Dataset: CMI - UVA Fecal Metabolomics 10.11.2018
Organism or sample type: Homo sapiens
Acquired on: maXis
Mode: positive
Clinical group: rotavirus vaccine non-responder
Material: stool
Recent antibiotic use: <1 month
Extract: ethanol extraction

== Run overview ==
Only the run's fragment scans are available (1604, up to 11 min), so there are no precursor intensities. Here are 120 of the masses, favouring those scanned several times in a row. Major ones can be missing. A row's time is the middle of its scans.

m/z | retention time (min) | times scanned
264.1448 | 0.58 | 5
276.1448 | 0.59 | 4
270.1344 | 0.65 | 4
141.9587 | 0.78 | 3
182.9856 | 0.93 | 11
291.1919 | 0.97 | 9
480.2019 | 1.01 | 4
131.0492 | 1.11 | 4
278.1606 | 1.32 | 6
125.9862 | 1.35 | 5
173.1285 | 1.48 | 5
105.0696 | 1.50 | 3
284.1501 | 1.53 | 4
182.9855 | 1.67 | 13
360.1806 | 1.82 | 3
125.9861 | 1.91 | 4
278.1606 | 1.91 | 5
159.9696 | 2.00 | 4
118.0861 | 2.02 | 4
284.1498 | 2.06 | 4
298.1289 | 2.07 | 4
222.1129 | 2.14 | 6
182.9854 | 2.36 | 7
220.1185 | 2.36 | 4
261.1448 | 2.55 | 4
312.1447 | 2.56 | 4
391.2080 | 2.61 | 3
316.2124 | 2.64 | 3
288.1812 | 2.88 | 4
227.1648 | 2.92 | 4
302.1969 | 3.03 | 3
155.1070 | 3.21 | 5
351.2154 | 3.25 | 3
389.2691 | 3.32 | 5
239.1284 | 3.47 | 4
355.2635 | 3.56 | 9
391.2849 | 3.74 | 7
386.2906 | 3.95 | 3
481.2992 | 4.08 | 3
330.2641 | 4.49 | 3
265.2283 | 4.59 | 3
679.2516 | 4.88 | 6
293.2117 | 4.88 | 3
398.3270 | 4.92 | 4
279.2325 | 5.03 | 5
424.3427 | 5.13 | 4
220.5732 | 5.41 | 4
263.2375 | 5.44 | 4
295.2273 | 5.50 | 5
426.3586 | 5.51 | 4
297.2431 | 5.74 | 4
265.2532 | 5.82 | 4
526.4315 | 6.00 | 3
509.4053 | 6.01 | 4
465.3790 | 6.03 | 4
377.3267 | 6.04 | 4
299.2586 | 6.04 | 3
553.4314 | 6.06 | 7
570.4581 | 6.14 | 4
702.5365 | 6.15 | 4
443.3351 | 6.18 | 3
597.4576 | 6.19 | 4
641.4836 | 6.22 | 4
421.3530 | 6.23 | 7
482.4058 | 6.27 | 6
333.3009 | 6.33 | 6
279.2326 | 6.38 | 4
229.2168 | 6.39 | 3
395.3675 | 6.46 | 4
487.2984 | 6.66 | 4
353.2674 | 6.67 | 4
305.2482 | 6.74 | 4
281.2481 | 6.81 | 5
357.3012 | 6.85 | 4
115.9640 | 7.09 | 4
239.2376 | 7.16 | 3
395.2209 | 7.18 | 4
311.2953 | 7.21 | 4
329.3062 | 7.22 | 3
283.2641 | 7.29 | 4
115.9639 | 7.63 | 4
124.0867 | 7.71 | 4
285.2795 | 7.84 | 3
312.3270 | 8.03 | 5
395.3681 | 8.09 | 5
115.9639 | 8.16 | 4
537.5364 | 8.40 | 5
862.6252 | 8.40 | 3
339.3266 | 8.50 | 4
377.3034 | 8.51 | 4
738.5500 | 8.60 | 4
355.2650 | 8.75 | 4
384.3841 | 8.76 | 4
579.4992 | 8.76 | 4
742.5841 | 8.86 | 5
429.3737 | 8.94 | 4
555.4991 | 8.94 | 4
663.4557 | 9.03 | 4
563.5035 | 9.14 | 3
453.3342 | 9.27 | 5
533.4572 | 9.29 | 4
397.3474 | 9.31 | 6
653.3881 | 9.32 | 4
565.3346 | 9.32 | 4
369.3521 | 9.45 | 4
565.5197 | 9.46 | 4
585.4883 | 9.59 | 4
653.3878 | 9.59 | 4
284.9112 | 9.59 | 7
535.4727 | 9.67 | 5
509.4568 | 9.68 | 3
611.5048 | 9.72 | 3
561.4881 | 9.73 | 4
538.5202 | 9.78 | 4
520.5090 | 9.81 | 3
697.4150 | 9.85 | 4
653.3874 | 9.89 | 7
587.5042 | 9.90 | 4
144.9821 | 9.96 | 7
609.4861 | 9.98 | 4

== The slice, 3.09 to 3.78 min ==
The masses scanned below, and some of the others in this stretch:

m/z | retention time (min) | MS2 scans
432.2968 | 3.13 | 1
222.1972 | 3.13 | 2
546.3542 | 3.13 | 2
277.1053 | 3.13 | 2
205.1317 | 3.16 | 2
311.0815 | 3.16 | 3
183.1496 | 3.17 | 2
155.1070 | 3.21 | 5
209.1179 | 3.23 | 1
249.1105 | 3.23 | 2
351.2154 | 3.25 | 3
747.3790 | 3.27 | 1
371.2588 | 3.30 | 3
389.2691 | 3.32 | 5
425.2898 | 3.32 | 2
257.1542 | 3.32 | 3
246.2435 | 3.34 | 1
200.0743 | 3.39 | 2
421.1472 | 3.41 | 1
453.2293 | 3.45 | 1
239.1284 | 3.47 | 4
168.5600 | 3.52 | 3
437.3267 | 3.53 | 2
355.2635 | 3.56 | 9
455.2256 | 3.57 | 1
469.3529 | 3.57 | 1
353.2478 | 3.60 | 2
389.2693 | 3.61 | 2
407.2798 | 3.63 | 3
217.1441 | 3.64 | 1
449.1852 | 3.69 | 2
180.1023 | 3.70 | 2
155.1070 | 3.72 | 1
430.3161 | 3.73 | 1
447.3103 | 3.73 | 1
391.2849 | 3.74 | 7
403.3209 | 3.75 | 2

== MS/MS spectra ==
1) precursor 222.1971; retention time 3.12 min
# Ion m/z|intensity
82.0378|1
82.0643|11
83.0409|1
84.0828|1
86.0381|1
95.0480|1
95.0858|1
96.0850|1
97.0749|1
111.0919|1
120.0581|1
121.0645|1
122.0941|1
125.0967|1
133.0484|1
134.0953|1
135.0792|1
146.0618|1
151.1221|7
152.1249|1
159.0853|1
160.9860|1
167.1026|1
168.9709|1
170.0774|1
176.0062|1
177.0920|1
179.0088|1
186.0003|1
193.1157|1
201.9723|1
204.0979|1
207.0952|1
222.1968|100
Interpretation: Small ions: 111.0919 C6H11N2+.

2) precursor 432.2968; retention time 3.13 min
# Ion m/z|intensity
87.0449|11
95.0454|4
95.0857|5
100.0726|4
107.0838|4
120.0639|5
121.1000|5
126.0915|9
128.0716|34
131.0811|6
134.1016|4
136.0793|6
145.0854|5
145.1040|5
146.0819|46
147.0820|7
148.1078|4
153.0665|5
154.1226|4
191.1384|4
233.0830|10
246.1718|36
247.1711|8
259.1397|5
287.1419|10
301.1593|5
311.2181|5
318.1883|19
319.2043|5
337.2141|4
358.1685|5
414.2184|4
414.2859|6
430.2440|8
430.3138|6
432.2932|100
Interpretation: Precursor loses H2O to 414.2859. Small ions: 154.1226 C9H16NO+, 148.1078 C5H14N3O2+, 131.0811 C5H11N2O2+, 126.0915 C7H12NO+, 95.0857 C7H11+.

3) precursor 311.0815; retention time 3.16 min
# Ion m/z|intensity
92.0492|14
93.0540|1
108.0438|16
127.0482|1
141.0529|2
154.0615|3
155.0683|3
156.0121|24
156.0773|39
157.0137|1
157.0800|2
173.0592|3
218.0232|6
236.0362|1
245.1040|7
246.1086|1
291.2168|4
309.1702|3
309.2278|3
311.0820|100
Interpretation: Level 2: Sulfadimethoxine | C12H14N4O4S | [M+H]+ | COc1cc(NS(=O)(=O)c2ccc(N)cc2)nc(OC)n1 Ambiguous: Sulfadoxine (COc1ncnc(NS(=O)(=O)c2ccc(N)cc2)c1OC) fits too.
Assigned peaks:
  311.0820 precursor
  245.1040 C12H13N4O2+ (loss of H2O2S)
  218.0232 C6H8N3O4S+ (loss of C6H7N)
  156.0773 C6H10N3O2+ (loss of C6H5NO2S)
  156.0121 C6H6NO2S+ (loss of C6H9N3O2)
  154.0615 C6H8N3O2+ (loss of C6H7NO2S)
  108.0438 C6H6NO+
  92.0492 C6H6N+

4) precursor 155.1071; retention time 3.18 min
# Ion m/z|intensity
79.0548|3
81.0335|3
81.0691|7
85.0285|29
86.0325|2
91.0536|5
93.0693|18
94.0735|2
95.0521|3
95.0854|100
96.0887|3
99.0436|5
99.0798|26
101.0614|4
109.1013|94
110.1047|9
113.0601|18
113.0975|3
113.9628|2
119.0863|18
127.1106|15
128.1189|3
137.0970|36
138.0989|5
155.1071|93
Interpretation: Ion C9H15O2+, likely [M+H]+ of C9H14O2; structure open. Confidence 0.92.
Possible structures for C9H14O2 [M+H]+ (probability):
  5-pent-1-enyloxolan-2-one, CCCC=CC1CCC(=O)O1 0.14
  5-(3-methylbut-1-enyl)oxolan-2-one, CC(C)C=CC1CCC(=O)O1 0.04
  not listed 0.82
Assigned peaks:
  155.1071 precursor
  137.0970 C9H13O+ (loss of H2O)
  119.0863 C9H11+ (loss of 2 H2O)
  113.0601 C6H9O2+ (loss of C3H6)
  109.1013 C8H13+ (loss of CH2O2)
  99.0798 C6H11O+ (loss of C3H4O)
  99.0436 C5H7O2+ (loss of C4H8)
  95.0854 C7H11+ (loss of C2H4O2)
  93.0693 C7H9+ (loss of C2H6O2)
  91.0536 C7H7+
  85.0285 C4H5O2+ (loss of C5H10)
  81.0691 C6H9+ (loss of C3H6O2)

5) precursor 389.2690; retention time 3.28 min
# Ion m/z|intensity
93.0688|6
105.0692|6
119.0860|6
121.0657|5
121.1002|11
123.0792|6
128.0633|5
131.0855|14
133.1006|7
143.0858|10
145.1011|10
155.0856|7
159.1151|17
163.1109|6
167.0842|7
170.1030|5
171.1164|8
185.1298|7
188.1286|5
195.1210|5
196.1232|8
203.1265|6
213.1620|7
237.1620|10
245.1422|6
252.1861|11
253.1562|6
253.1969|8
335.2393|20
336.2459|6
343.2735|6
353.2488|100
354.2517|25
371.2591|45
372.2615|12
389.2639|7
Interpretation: Composition C24H37O4+; not identified further. Confidence 1.00.
Possible structures (probability):
  3,12-Diketocholanic acid, CC(CCC(=O)O)C1CCC2C3CCC4CC(=O)CCC4(C)C3CC(=O)C12C as [M+H]+ 0.09
  CC(CCC(=O)O)C1CC(=O)C2=C3CCC4CC(O)CCC4(C)C3CCC21C as [M+H]+ 0.06
  CC(CCC(=O)O)C1CCC2C3C(O)C(O)C4CC(O)CCC4(C)C3CC(O)C12C as [M+H-2H2O]+ 0.05
  3beta,7alpha,12alpha-Trihydroxychol-5-en-24-oic Acid, CC(CCC(=O)O)C1CCC2C3C(O)C=C4CC(O)CCC4(C)C3CC(O)C12C as [M+H-H2O]+ 0.03
  not listed 0.77
Assigned peaks:
  371.2591 C24H35O3+ (loss of H2O)
  353.2488 C24H33O2+ (loss of 2 H2O)
  171.1164 C13H15+
  163.1109 C11H15O+
  155.0856 C12H11+
  145.1011 C11H13+
  143.0858 C11H11+
  133.1006 C10H13+
  131.0855 C10H11+
  121.1002 C9H13+
  121.0657 C8H9O+
  119.0860 C9H11+
  105.0692 C8H9+

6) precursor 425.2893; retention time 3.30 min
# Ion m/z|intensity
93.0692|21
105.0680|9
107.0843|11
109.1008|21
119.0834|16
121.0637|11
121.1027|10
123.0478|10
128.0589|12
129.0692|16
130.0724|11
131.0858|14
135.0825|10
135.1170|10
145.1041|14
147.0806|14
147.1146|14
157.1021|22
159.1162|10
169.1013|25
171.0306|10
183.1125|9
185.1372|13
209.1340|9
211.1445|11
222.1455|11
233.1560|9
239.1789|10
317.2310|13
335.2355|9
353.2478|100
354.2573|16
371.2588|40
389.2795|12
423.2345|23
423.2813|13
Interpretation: Tentative composition C24H41O6+. Confidence 0.77. Class: Steroids and steroid derivatives.
Assigned peaks:
  371.2588 C24H35O3+ (loss of 3 H2O)
  353.2478 C24H33O2+
  169.1013 C13H13+
  159.1162 C12H15+
  157.1021 C12H13+
  147.0806 C10H11O+
  135.1170 C10H15+
  131.0858 C10H11+
  129.0692 C10H9+
  109.1008 C8H13+
  93.0692 C7H9+

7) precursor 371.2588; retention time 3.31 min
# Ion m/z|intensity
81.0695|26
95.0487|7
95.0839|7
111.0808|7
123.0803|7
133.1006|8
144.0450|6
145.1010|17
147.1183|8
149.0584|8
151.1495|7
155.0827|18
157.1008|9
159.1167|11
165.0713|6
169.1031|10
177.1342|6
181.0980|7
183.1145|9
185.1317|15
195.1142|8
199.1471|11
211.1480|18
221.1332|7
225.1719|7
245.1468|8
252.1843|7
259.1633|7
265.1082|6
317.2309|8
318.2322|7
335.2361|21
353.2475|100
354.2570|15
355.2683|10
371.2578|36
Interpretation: Composition C24H35O3+; not identified further. Confidence 1.00.
Assigned peaks:
  371.2578 precursor
  353.2475 C24H33O2+ (loss of H2O)
  335.2361 C24H31O+ (loss of 2 H2O)
  211.1480 C16H19+ (loss of C8H16O3)
  185.1317 C14H17+ (loss of C10H18O3)
  159.1167 C12H15+
  157.1008 C12H13+
  145.1010 C11H13+
  133.1006 C10H13+
  123.0803 C8H11O+
  111.0808 C7H11O+
  95.0487 C6H7O+
  81.0695 C6H9+

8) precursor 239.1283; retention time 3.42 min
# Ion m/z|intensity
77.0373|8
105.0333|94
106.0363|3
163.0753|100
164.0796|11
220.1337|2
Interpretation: Ion C13H19O4+, likely [M+H]+ of C13H18O4; structure open. Confidence 0.99. Class: Benzene and substituted derivatives.
Assigned peaks:
  163.0753 C10H11O2+ (loss of C3H8O2)
  105.0333 C7H5O+ (loss of C6H14O3)

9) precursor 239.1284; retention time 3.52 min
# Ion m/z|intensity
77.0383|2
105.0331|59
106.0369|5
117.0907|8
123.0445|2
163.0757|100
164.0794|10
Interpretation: Ion C13H19O4+, likely [M+H]+ of C13H18O4; structure open. Confidence 1.00. Class: Benzene and substituted derivatives.
Assigned peaks:
  163.0757 C10H11O2+ (loss of C3H8O2)
  117.0907 C6H13O2+ (loss of C7H6O2)
  105.0331 C7H5O+ (loss of C6H14O3)

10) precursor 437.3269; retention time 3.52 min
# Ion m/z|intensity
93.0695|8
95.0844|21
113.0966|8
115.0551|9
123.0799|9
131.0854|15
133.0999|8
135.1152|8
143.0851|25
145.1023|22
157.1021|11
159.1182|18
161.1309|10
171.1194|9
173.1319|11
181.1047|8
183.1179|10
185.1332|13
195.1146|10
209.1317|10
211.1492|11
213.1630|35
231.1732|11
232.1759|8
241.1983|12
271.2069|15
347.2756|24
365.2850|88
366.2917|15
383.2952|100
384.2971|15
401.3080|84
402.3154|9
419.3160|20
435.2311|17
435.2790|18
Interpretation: Composition C26H45O5+; not identified further. Confidence 0.94.
Possible structures for C26H44O5 [M+H]+ (probability):
  CCC1C(O)C2C3CCC(C(C)CCC(=O)O)C3(C)CC(O)C2C2(C)CCC(O)CC12 0.14
  CCC1C(O)C2C(CC(O)C3(C)C(C(C)CCC(=O)O)CCC23)C2(C)CCC(O)CC12 0.14
  CC(CCCCC(=O)O)C1CCC2C3C(O)C(O)C4CC(O)CCC4(C)C3CCC12C 0.11
  CCOC(=O)CCC(C)C1CCC2C3C(O)C(O)C4CC(O)CCC4(C)C3CCC12C 0.04
  not listed 0.57
Assigned peaks:
  419.3160 C26H43O4+ (loss of H2O)
  383.2952 C26H39O2+ (loss of 3 H2O)
  366.2917 C26H38O+•
  365.2850 C26H37O+
  213.1630 C16H21+
  211.1492 C16H19+
  209.1317 C16H17+
  185.1332 C14H17+
  183.1179 C14H15+
  173.1319 C13H17+
  157.1021 C12H13+
  143.0851 C11H11+
  131.0854 C10H11+
  123.0799 C8H11O+
  115.0551 C9H7+
  113.0966 C7H13O+
  93.0695 C7H9+

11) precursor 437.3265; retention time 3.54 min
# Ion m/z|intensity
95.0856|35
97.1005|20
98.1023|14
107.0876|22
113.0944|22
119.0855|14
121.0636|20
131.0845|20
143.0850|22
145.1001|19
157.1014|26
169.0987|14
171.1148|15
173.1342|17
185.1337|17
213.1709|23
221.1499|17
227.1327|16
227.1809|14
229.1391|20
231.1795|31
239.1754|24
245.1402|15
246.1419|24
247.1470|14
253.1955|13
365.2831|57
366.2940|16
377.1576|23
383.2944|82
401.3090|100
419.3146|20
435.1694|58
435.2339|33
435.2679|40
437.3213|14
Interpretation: Tentative composition C26H45O5+.

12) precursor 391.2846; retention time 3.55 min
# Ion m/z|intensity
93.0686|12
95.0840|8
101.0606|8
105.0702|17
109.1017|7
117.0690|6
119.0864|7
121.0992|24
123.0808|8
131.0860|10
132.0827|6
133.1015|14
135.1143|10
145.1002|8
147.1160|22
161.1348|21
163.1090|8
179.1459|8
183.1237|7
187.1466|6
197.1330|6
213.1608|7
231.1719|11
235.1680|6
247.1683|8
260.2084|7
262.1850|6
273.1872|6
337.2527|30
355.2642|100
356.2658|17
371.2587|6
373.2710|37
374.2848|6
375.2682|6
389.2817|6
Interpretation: Composition C24H39O4+; not identified further. Confidence 1.00.
Assigned peaks:
  355.2642 C24H35O2+ (loss of 2 H2O)
  337.2527 C24H33O+ (loss of 3 H2O)
  197.1330 C15H17+
  147.1160 C11H15+
  145.1002 C11H13+
  133.1015 C10H13+
  131.0860 C10H11+
  123.0808 C8H11O+
  119.0864 C9H11+
  117.0690 C9H9+
  109.1017 C8H13+
  105.0702 C8H9+
  101.0606 C5H9O2+

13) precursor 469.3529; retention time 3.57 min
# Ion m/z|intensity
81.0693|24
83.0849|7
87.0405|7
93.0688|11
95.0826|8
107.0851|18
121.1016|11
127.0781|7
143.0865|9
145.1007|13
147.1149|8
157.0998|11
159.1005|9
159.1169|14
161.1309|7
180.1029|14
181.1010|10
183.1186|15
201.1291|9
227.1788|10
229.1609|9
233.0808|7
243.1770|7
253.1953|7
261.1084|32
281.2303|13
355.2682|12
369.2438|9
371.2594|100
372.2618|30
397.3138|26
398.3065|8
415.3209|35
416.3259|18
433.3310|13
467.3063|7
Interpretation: Tentative composition C27H49O6+. Confidence 0.80. Class: Steroids and steroid derivatives.
Possible structures for C27H48O6 [M+H]+ (probability):
  CC(CO)CCCC(C)C1C(O)C(O)C2C3CC(O)C4(O)CC(O)CCC4(C)C3CCC12C 0.15
  Scymnol, CC(CCC(O)C(CO)CO)C1CCC2C3C(O)CC4CC(O)CCC4(C)C3CC(O)C12C 0.11
  5alpha-cholestan-3beta,6alpha,8,15beta,16beta,26-hexol, CC(CO)CCCC(C)C1C(O)C(O)C2C1(C)CCC1C3(C)CCC(O)CC3C(O)CC12O 0.10
  not listed 0.64
Assigned peaks:
  433.3310 C27H45O4+ (loss of 2 H2O)
  415.3209 C27H43O3+ (loss of 3 H2O)
  371.2594 C24H35O3+
  253.1953 C19H25+
  227.1788 C17H23+
  181.1010 C14H13+
  159.1169 C12H15+
  145.1007 C11H13+
  143.0865 C11H11+
  121.1016 C9H13+
  107.0851 C8H11+
  83.0849 C6H11+
  81.0693 C6H9+

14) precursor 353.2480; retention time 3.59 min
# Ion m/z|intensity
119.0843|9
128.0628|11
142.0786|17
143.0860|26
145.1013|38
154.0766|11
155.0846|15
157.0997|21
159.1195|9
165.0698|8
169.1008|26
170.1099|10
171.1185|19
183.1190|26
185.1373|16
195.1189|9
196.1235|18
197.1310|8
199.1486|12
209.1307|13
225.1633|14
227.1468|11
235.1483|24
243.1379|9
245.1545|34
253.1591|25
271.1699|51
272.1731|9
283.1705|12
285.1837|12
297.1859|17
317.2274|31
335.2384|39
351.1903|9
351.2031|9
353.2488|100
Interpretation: Composition C24H33O2+; not identified further. Confidence 1.00.
Assigned peaks:
  353.2488 precursor
  317.2274 C24H29+ (loss of 2 H2O)
  297.1859 C20H25O2+ (loss of C4H8)
  271.1699 C18H23O2+ (loss of C6H10)
  253.1591 C18H21O+ (loss of C6H12O)
  245.1545 C16H21O2+ (loss of C8H12)
  243.1379 C16H19O2+ (loss of C8H14)
  235.1483 C18H19+ (loss of C6H14O2)
  225.1633 C17H21+ (loss of C7H12O2)
  199.1486 C15H19+ (loss of C9H14O2)
  170.1099 C13H14+•
  169.1008 C13H13+ (loss of C11H20O2)
  165.0698 C13H9+ (loss of C11H24O2)
  145.1013 C11H13+
  143.0860 C11H11+
  142.0786 C11H10+•
  128.0628 C10H8+•

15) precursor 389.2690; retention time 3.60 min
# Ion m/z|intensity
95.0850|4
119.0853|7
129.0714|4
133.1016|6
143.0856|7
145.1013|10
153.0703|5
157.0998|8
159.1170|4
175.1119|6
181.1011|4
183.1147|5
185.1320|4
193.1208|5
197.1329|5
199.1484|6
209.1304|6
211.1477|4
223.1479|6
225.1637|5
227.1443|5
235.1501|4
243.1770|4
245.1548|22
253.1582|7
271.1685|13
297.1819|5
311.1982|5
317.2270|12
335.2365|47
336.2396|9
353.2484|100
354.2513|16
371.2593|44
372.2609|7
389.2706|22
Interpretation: Composition C24H37O4+; not identified further. Confidence 1.00.
Assigned peaks:
  389.2706 precursor
  371.2593 C24H35O3+ (loss of H2O)
  353.2484 C24H33O2+ (loss of 2 H2O)
  335.2365 C24H31O+ (loss of 3 H2O)
  317.2270 C24H29+
  271.1685 C18H23O2+ (loss of C6H14O2)
  225.1637 C17H21+ (loss of C7H16O4)
  199.1484 C15H19+ (loss of C9H18O4)
  197.1329 C15H17+ (loss of C9H20O4)
  185.1320 C14H17+
  181.1011 C14H13+
  175.1119 C12H15O+
  159.1170 C12H15+
  153.0703 C12H9+
  145.1013 C11H13+
  143.0856 C11H11+
  133.1016 C10H13+
  119.0853 C9H11+
  95.0850 C7H11+

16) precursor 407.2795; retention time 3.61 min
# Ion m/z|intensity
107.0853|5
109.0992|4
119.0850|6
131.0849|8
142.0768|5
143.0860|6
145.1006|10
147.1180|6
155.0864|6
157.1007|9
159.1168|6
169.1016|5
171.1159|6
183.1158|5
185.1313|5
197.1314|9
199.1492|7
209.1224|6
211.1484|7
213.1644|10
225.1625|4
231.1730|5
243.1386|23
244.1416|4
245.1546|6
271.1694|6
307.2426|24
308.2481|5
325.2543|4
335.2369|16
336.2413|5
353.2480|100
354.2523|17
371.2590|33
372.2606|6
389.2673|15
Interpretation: Neutral formula C24H38O5 ([M+H]+); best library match 3-alpha-7-beta-12-keto, SMILES CC(CCC(=O)O)C1CCC2C3C(O)CC4CC(O)CCC4(C)C3CC(=O)C12C.
Assigned peaks:
  371.2590 C24H35O3+ (loss of 2 H2O)
  353.2480 C24H33O2+ (loss of 3 H2O)
  335.2369 C24H31O+
  307.2426 C23H31+
  245.1546 C16H21O2+ (loss of C8H18O3)
  213.1644 C16H21+ (loss of C8H18O5)
  211.1484 C16H19+
  199.1492 C15H19+
  171.1159 C13H15+
  159.1168 C12H15+
  157.1007 C12H13+
  155.0864 C12H11+
  145.1006 C11H13+
  143.0860 C11H11+
  131.0849 C10H11+
  119.0850 C9H11+
  107.0853 C8H11+

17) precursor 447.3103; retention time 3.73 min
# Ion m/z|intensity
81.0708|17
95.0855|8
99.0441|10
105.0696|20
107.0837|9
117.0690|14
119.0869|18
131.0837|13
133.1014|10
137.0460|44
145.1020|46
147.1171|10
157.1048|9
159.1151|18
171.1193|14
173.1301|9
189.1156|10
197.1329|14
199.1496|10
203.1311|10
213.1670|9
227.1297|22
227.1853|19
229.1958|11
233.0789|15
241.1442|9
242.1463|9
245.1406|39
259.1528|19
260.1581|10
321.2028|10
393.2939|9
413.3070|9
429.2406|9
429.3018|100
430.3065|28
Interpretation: Small ions: 147.1171 C11H15+, 137.0460 C5H5N4O+, 133.1014 C10H13+, 105.0696 C8H9+, 99.0441 C5H7O2+, 95.0855 C7H11+.

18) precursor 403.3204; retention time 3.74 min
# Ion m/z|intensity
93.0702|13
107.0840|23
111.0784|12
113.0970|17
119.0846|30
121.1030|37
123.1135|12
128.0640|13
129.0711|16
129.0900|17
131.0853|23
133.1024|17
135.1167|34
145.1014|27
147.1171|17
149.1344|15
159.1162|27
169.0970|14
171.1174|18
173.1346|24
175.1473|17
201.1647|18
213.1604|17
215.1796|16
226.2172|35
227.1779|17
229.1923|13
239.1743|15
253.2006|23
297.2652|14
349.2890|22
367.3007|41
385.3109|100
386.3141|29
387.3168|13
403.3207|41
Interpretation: Composition C26H43O3+; not identified further.

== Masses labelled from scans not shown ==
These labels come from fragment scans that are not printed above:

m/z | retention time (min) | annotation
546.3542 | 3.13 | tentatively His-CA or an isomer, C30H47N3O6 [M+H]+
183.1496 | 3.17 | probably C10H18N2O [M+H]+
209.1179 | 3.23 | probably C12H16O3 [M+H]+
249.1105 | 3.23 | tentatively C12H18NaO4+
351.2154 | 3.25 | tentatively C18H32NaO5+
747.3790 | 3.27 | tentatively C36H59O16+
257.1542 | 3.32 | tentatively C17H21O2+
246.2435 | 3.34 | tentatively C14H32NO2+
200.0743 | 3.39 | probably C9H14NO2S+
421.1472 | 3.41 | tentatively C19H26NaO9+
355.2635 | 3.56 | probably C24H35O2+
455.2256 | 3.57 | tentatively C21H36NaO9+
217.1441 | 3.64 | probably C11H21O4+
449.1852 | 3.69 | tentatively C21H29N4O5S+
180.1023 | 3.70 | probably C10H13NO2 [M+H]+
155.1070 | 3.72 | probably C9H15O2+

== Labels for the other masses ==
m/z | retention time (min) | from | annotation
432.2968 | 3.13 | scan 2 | unlabelled
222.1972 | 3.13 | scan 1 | unlabelled
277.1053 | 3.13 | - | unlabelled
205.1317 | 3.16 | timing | probably [M+Na]+ of the molecule that gives 183.1496 (C10H18N2O)
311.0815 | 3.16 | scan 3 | putatively Sulfadimethoxine or an isomer, C12H14N4O4S [M+H]+, often an added standard
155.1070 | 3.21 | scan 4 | probably C9H14O2 [M+H]+
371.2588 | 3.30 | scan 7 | C24H35O3+
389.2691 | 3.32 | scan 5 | C24H37O4+
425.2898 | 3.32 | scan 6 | tentatively C24H41O6+
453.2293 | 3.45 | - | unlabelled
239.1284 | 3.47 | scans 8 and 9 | probably C13H18O4 [M+H]+
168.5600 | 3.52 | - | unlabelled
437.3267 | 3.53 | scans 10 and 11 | C26H45O5+
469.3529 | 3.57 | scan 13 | tentatively C27H49O6+
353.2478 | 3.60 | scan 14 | C24H33O2+
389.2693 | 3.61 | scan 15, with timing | probably [M+H-H2O]+ of the molecule that gives 407.2798 (putatively 3-alpha-7-beta-12-keto)
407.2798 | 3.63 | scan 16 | putatively 3-alpha-7-beta-12-keto, C24H38O5 [M+H]+
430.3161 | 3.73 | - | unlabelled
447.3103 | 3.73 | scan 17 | unlabelled
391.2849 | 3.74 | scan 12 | C24H39O4+
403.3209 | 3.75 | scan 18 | probably C26H43O3+

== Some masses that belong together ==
- At 3.17 min, 2 masses probably come from one molecule, C10H18N2O: 183.1496 [M+H]+ and 205.1317 [M+Na]+.
- At 3.63 min, 2 masses probably come from one molecule, putatively 3-alpha-7-beta-12-keto (C24H38O5): 407.2798 [M+H]+ and 389.2693 [M+H-H2O]+.